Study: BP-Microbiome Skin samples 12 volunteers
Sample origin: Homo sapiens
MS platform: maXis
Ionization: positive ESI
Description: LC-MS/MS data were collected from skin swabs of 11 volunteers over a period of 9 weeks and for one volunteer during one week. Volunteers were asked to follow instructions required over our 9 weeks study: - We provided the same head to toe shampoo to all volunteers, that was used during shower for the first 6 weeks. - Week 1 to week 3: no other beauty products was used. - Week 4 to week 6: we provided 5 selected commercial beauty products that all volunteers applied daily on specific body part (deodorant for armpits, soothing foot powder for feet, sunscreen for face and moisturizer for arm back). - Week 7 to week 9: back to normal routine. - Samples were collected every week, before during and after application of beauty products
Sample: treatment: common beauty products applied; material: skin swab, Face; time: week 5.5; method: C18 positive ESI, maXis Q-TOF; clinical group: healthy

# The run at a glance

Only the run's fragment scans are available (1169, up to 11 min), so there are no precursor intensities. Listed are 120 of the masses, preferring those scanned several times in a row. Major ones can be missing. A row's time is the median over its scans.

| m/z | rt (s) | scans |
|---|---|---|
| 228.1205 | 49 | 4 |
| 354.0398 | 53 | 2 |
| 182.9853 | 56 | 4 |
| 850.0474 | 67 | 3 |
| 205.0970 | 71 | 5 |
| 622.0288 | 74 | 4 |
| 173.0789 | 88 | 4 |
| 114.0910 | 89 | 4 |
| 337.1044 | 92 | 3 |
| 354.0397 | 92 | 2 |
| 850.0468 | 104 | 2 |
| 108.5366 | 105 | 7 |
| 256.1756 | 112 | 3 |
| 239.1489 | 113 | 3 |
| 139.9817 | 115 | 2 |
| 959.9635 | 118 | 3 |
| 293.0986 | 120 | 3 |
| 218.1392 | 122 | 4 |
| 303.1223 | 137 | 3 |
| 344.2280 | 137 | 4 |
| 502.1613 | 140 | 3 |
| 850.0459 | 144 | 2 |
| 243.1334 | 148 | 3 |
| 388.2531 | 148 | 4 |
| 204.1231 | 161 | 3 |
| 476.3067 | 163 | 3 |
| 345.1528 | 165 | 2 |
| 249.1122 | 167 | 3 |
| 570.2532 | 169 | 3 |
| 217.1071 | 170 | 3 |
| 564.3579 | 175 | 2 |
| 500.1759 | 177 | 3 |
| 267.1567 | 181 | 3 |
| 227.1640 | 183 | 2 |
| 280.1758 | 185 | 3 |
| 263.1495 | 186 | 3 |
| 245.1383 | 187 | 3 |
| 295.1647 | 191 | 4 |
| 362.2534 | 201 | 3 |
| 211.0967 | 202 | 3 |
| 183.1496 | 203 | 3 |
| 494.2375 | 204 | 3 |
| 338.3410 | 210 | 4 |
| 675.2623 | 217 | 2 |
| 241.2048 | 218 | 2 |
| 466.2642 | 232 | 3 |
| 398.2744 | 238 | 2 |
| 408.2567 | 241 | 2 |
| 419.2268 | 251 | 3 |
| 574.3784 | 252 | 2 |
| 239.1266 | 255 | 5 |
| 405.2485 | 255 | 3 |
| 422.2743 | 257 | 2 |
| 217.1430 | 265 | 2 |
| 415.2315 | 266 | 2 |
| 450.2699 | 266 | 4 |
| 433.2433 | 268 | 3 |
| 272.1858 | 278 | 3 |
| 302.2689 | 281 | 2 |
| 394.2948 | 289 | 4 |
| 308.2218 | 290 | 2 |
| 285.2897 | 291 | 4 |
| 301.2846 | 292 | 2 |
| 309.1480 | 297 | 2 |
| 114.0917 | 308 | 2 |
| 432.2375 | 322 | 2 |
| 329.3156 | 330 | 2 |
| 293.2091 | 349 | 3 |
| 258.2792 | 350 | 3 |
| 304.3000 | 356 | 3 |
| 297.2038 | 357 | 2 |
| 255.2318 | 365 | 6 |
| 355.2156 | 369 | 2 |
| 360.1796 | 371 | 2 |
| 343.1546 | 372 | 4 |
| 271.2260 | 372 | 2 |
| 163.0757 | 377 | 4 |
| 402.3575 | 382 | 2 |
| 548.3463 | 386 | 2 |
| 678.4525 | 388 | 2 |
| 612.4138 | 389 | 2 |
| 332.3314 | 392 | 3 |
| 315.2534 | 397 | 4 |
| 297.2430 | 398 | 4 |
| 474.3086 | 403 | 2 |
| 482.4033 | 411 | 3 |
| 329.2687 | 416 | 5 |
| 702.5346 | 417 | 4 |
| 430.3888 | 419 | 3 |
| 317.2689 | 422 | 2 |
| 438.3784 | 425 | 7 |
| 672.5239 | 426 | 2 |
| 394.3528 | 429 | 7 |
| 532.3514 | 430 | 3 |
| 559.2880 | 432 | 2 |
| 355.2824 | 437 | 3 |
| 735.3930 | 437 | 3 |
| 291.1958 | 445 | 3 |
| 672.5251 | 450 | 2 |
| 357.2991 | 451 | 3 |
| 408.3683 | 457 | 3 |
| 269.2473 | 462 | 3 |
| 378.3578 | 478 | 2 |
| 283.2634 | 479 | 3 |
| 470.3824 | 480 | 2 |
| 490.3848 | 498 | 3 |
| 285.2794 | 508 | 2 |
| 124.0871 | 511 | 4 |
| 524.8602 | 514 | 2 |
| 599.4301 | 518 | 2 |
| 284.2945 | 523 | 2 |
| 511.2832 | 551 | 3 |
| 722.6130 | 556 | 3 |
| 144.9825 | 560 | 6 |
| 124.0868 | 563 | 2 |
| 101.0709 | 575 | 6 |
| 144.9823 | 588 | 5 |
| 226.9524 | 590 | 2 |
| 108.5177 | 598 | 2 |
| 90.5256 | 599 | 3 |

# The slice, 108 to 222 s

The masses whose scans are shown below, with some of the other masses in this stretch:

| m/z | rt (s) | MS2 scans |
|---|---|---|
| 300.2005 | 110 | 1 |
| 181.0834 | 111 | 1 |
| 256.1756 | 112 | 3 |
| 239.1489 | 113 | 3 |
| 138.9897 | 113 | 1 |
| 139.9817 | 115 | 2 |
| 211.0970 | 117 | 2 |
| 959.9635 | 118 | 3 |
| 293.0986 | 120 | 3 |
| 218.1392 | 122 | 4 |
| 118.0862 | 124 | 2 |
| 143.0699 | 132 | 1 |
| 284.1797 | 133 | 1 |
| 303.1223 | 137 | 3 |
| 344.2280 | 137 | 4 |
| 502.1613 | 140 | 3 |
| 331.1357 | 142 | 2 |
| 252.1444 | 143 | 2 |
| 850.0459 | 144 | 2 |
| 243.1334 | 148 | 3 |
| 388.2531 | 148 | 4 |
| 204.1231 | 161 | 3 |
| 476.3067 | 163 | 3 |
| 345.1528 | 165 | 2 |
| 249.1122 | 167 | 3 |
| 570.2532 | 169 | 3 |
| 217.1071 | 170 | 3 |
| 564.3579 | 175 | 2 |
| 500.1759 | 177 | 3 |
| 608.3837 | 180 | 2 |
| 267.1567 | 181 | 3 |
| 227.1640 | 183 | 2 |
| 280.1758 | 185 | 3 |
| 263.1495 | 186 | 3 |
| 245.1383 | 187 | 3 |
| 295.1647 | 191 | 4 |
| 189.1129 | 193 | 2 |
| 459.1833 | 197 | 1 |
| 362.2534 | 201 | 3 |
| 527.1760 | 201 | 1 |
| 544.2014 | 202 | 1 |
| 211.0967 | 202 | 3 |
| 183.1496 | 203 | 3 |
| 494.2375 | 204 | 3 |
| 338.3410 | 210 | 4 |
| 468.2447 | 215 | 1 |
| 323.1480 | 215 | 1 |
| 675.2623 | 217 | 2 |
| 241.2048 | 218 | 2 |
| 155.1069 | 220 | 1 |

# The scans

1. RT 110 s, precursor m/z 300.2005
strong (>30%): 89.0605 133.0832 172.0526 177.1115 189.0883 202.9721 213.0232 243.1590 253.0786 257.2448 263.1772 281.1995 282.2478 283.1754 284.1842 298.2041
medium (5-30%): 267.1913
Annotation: Composition C12H30NO7+; not identified further. A better scan would help confirm this. Much of the strong signal is not assigned to this ion.

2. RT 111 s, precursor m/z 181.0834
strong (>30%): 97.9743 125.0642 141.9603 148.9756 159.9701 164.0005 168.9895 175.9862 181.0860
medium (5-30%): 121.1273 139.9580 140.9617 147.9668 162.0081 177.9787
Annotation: Likely inorganic or metal-containing ion. A better scan would help confirm this. Confidence 0.78.

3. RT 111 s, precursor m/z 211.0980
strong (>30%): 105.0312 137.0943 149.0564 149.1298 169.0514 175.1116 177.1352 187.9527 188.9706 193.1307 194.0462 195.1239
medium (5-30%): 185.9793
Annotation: Best ion formula, uncertain: C11H15O4+. A better scan would help confirm this. Much of the strong signal is not assigned to this ion.

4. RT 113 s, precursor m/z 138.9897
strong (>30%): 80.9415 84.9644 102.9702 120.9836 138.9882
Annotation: Reads as calcium adduct ion (CaCH7O5+). A better scan would help confirm this. Confidence 0.77.

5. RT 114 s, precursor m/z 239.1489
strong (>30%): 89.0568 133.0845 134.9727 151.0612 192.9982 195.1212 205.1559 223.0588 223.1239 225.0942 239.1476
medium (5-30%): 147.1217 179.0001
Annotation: Composition C10H23O6+; not identified further. A better scan would help confirm this. Much of the strong signal is not assigned to this ion.

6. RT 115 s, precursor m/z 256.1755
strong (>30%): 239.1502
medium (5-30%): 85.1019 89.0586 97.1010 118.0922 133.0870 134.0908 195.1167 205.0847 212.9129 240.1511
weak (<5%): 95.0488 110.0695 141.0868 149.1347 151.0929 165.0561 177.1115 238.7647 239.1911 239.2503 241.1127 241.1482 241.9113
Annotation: Likely pentaethylene glycol, OCCOCCOCCOCCOCCO (C10H22O6, [M+NH4]+). A better scan would help confirm this. Confidence 0.82.
Candidates for C10H22O6 [M+NH4]+, with the chance of each: 0.82 pentaethylene glycol, OCCOCCOCCOCCOCCO; 0.18 none of these
Fragment ions: 85.1019 C6H13+; 89.0586 C4H9O2+ (*CCOCCO); 97.1010 C7H13+; 133.0870 C6H13O3+ (*CCOCCOCCO); 177.1115 C8H17O4+ (*CCOCCOCCOCCO); 239.1502 C10H23O6+

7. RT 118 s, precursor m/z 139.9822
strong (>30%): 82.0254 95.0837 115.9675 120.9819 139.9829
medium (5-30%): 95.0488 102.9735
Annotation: Likely inorganic or metal-containing ion. A better scan would help confirm this. Confidence 0.74.

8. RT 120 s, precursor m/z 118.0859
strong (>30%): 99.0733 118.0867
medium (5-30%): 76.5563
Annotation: Best ion formula, uncertain: C5H12NO2+. A better scan would help confirm this.

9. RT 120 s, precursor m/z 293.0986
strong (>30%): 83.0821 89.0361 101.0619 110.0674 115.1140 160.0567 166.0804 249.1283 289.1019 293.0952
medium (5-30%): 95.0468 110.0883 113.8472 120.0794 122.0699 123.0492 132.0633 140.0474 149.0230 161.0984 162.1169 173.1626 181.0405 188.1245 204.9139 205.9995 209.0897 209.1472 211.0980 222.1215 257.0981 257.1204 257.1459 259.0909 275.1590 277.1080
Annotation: Best ion formula, uncertain: C10H17N2O8+.

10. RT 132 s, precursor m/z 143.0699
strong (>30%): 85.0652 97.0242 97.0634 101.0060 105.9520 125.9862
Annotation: C7H11O3+; most likely C7H10O3 as [M+H]+. No structure assigned. Much of the strong signal is not assigned to this ion.

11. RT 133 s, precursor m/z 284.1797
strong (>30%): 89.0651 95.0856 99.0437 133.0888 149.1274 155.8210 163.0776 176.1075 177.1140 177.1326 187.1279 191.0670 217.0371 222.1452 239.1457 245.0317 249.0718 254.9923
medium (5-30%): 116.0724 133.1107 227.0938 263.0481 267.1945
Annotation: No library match. No formula scored well. By mass alone: 149.1274 C6H17N2O2+, 95.0856 C7H11+.

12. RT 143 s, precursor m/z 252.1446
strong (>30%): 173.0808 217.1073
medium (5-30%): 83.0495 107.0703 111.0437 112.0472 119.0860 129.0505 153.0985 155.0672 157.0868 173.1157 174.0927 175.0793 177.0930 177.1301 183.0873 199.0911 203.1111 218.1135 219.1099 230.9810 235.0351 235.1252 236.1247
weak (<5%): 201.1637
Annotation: Composition C10H22NO6+; not identified further. Another ion of the same compound would help confirm this. Confidence 0.91.
Fragment ions: 83.0495 C5H7O+; 107.0703 C4H11O3+; 111.0437 C6H7O2+; 119.0860 C9H11+; 157.0868 C8H13O3+; 173.0808 C8H13O4+; 173.1157 C9H17O3+; 183.0873 C6H15O6+; 217.1073 C10H17O5+

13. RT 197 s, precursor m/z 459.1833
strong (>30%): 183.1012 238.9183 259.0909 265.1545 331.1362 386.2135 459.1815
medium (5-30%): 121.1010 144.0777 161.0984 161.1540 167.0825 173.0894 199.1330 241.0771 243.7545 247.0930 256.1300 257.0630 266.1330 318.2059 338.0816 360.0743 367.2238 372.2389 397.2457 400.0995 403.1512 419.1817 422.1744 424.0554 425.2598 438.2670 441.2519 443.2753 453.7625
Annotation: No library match. No formula scored well. By mass alone: 161.1540 C9H21O2+, 121.1010 C9H13+.

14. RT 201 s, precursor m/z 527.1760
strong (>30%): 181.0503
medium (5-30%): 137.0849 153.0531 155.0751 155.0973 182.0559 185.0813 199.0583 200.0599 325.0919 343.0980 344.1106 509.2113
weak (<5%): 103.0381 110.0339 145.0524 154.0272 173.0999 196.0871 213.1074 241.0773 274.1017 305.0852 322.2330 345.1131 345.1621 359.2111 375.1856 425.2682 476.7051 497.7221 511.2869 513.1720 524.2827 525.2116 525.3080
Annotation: C24H31O13+; most likely C24H30O13 as [M+H]+. No structure assigned. Confidence 0.91.
Candidates for C24H30O13 [M+H]+, with the chance of each: 0.29 COc1cc(C(=O)OCC2OC(Oc3cc(OC)c(OC)c(OC)c3)C(O)C(O)C2O)cc(OC)c1O; 0.04 COc1cc(OC)c(OC2OC(COC(=O)c3cc(OC)c(O)c(OC)c3)C(O)C(O)C2O)c(OC)c1 (in silico); 0.67 none of these
Fragment ions: 103.0381 C4H7O3+; 153.0531 C8H9O3+; 181.0503 C9H9O4+; 185.0813 C9H13O4+; 199.0583 C9H11O5+; 305.0852 C12H17O9+; 325.0919 C15H17O8+; 345.1131 C22H17O4+

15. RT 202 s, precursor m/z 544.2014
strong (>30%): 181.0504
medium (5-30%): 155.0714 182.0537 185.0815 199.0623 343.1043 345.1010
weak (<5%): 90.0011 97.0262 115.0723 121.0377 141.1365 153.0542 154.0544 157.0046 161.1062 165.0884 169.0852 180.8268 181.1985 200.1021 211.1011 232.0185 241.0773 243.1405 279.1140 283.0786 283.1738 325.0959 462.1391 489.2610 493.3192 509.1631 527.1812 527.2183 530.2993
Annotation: Appears at about the same time as scan 14, and the two masses fit one molecule, C24H30O13, as [M+H]+ there and [M+NH4]+ here. [M+NH4]+ of C24H30O13; a weak lead is COc1cc(C(=O)OCC2OC(Oc3cc(OC)c(OC)c(OC)c3)C(O)C(O)C2O)cc(OC)c1O or something close to it. Confidence 0.52. Likely class: Tannins.
Candidates for C24H30O13 [M+NH4]+, with the chance of each: 0.38 COc1cc(C(=O)OCC2OC(Oc3cc(OC)c(OC)c(OC)c3)C(O)C(O)C2O)cc(OC)c1O; 0.62 none of these
Fragment ions: 155.0714 C8H11O3+; 181.0504 C9H9O4+; 185.0815 C9H13O4+; 343.1043 C15H19O9+; 345.1010 C11H21O12+

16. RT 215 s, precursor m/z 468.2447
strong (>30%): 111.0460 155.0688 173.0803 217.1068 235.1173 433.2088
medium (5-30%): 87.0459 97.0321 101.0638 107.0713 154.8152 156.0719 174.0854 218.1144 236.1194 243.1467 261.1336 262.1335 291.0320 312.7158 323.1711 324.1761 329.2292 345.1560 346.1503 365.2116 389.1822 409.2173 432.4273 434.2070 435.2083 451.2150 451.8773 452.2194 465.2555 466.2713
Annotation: C20H38NO11+; most likely C20H34O11 as [M+NH4]+. No structure assigned. Confidence 0.92. Likely class: Carboxylic acids and derivatives.
Candidates for C20H34O11 [M+NH4]+, with the chance of each: 0.07 O=C(O)CCCCC(=O)OCCOCCOCCOCCOC(=O)CCCCC(=O)O; 0.05 O=C(CCCCC(=O)OCCOCCOC(=O)CCCCC(=O)OCCO)OCCO (in silico); 0.88 none of these
Fragment ions: 107.0713 C4H11O3+; 155.0688 C8H11O3+; 173.0803 C8H13O4+; 217.1068 C10H17O5+; 235.1173 C10H19O6+; 261.1336 C12H21O6+; 323.1711 C14H27O8+; 329.2292 C18H33O5+; 389.1822 C18H29O9+; 433.2088 C20H33O10+; 451.2150 C20H35O11+

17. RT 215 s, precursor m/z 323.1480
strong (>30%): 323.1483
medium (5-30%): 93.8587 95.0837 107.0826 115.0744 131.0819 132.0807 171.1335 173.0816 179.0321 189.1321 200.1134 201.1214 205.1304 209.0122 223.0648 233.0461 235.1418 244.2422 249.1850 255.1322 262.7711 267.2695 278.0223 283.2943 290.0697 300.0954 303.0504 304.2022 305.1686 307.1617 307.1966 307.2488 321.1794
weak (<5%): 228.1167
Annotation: Best ion formula, uncertain: C15H24NaO6+. The call may need more than this one scan. Much of the strong signal is not assigned to this ion.

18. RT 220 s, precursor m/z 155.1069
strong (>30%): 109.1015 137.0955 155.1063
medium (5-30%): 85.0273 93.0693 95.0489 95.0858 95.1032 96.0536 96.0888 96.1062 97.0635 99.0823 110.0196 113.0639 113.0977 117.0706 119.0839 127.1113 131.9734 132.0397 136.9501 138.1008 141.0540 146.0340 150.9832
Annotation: Composition C9H15O2+; not identified further. Confidence 1.00. Likely class: Lactones.
Candidates for C9H14O2 [M+H]+, with the chance of each: 0.23 Octahydrocoumarin, trans-(-)-, O=C1CCC2CCCCC2O1; 0.09 5-butyl-3-methylideneoxolan-2-one, C=C1CC(CCCC)OC1=O; 0.07 5-(3-methylbut-2-enyl)oxolan-2-one, CC(C)=CCC1CCC(=O)O1; 0.04 5-[(Z)-pent-2-enyl]oxolan-2-one, CCC=CCC1CCC(=O)O1; 0.57 none of these
Fragment ions: 85.0273 C4H5O2+; 93.0693 C7H9+; 95.0489 C6H7O+; 95.0858 C7H11+; 97.0635 C6H9O+; 109.1015 C8H13+; 119.0839 C9H11+; 127.1113 C8H15O+; 137.0955 C9H13O+; 155.1063 C9H15O2+ precursor

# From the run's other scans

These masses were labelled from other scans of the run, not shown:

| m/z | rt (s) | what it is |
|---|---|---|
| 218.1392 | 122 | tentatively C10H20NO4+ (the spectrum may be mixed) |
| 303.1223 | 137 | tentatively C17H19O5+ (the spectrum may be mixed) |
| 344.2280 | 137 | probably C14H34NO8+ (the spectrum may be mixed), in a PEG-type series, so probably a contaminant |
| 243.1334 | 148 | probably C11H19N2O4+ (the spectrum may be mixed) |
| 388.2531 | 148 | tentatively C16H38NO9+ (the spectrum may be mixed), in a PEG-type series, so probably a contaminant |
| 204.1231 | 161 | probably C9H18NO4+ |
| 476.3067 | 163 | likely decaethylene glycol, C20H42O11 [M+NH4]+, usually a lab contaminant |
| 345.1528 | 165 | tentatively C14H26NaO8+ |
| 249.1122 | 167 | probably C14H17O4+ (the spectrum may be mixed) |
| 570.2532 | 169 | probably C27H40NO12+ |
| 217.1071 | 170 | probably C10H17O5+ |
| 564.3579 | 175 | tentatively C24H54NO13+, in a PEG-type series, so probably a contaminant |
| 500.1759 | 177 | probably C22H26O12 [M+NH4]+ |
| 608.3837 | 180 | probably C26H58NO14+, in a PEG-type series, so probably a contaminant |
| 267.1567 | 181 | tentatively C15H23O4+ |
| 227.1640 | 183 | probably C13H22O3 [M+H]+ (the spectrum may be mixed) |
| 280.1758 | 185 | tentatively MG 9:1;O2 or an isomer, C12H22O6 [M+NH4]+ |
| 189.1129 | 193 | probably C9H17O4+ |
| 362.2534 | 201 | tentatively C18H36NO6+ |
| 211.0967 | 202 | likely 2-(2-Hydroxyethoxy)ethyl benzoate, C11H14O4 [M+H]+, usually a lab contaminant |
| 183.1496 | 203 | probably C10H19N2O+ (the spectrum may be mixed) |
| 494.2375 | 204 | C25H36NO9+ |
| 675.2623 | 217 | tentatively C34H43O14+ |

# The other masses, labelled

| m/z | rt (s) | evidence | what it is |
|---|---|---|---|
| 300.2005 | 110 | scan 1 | probably C12H30NO7+ (the spectrum may be mixed), in a PEG-type series, so probably a contaminant |
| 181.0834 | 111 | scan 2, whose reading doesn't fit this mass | unknown |
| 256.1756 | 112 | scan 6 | likely pentaethylene glycol, C10H22O6 [M+NH4]+, usually a lab contaminant |
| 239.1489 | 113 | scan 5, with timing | probably [M+H]+ of the molecule that gives 256.1756 (likely pentaethylene glycol), usually a lab contaminant |
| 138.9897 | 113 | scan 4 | probably a calcium adduct ion |
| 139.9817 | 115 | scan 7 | probably an inorganic or metal-containing ion |
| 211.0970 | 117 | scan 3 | tentatively C11H15O4+ (the spectrum may be mixed) |
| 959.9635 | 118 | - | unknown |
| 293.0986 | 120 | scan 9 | tentatively C10H17N2O8+ |
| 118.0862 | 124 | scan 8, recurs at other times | tentatively C5H12NO2+ (perhaps background, or a peak's tail) |
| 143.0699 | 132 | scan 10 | probably C7H10O3 [M+H]+ (the spectrum may be mixed) |
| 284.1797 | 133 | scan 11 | unknown |
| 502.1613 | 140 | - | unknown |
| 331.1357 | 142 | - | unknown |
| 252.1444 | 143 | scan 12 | probably C10H22NO6+ |
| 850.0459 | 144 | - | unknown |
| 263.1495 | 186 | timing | probably [M+H]+ of the molecule that gives 280.1758 (tentatively MG 9:1;O2 or an isomer) |
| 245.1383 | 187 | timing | probably [M+H-H2O]+ of the molecule that gives 280.1758 (tentatively MG 9:1;O2 or an isomer) |
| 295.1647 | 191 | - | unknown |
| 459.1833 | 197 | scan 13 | unknown |
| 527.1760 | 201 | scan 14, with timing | probably [M+H]+ of the molecule that gives 544.2014 (C24H30O13) |
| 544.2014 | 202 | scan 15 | tentatively COc1cc(C(=O)OCC2OC(Oc3cc(OC)c(OC)c(OC)c3)C(O)C(O)C2O)cc(OC)c1O or an isomer, C24H30O13 [M+NH4]+ |
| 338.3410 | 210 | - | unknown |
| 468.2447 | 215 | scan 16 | probably C20H34O11 [M+NH4]+ |
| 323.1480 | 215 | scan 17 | tentatively C15H24NaO6+ (the spectrum may be mixed) |
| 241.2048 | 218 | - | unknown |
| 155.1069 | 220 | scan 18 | C9H15O2+ |

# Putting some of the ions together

- At 112 s, 2 masses probably come from one molecule, likely pentaethylene glycol (C10H22O6), usually a lab contaminant: 256.1756 [M+NH4]+ and 239.1489 [M+H]+.
- At 185 s, 3 masses probably come from one molecule, tentatively MG 9:1;O2 or an isomer (C12H22O6): 280.1758 [M+NH4]+, 263.1495 [M+H]+ and 245.1383 [M+H-H2O]+.
- At 202 s, 2 masses probably come from one molecule, tentatively COc1cc(C(=O)OCC2OC(Oc3cc(OC)c(OC)c(OC)c3)C(O)C(O)C2O)cc(OC)c1O or an isomer (C24H30O13): 544.2014 [M+NH4]+ and 527.1760 [M+H]+.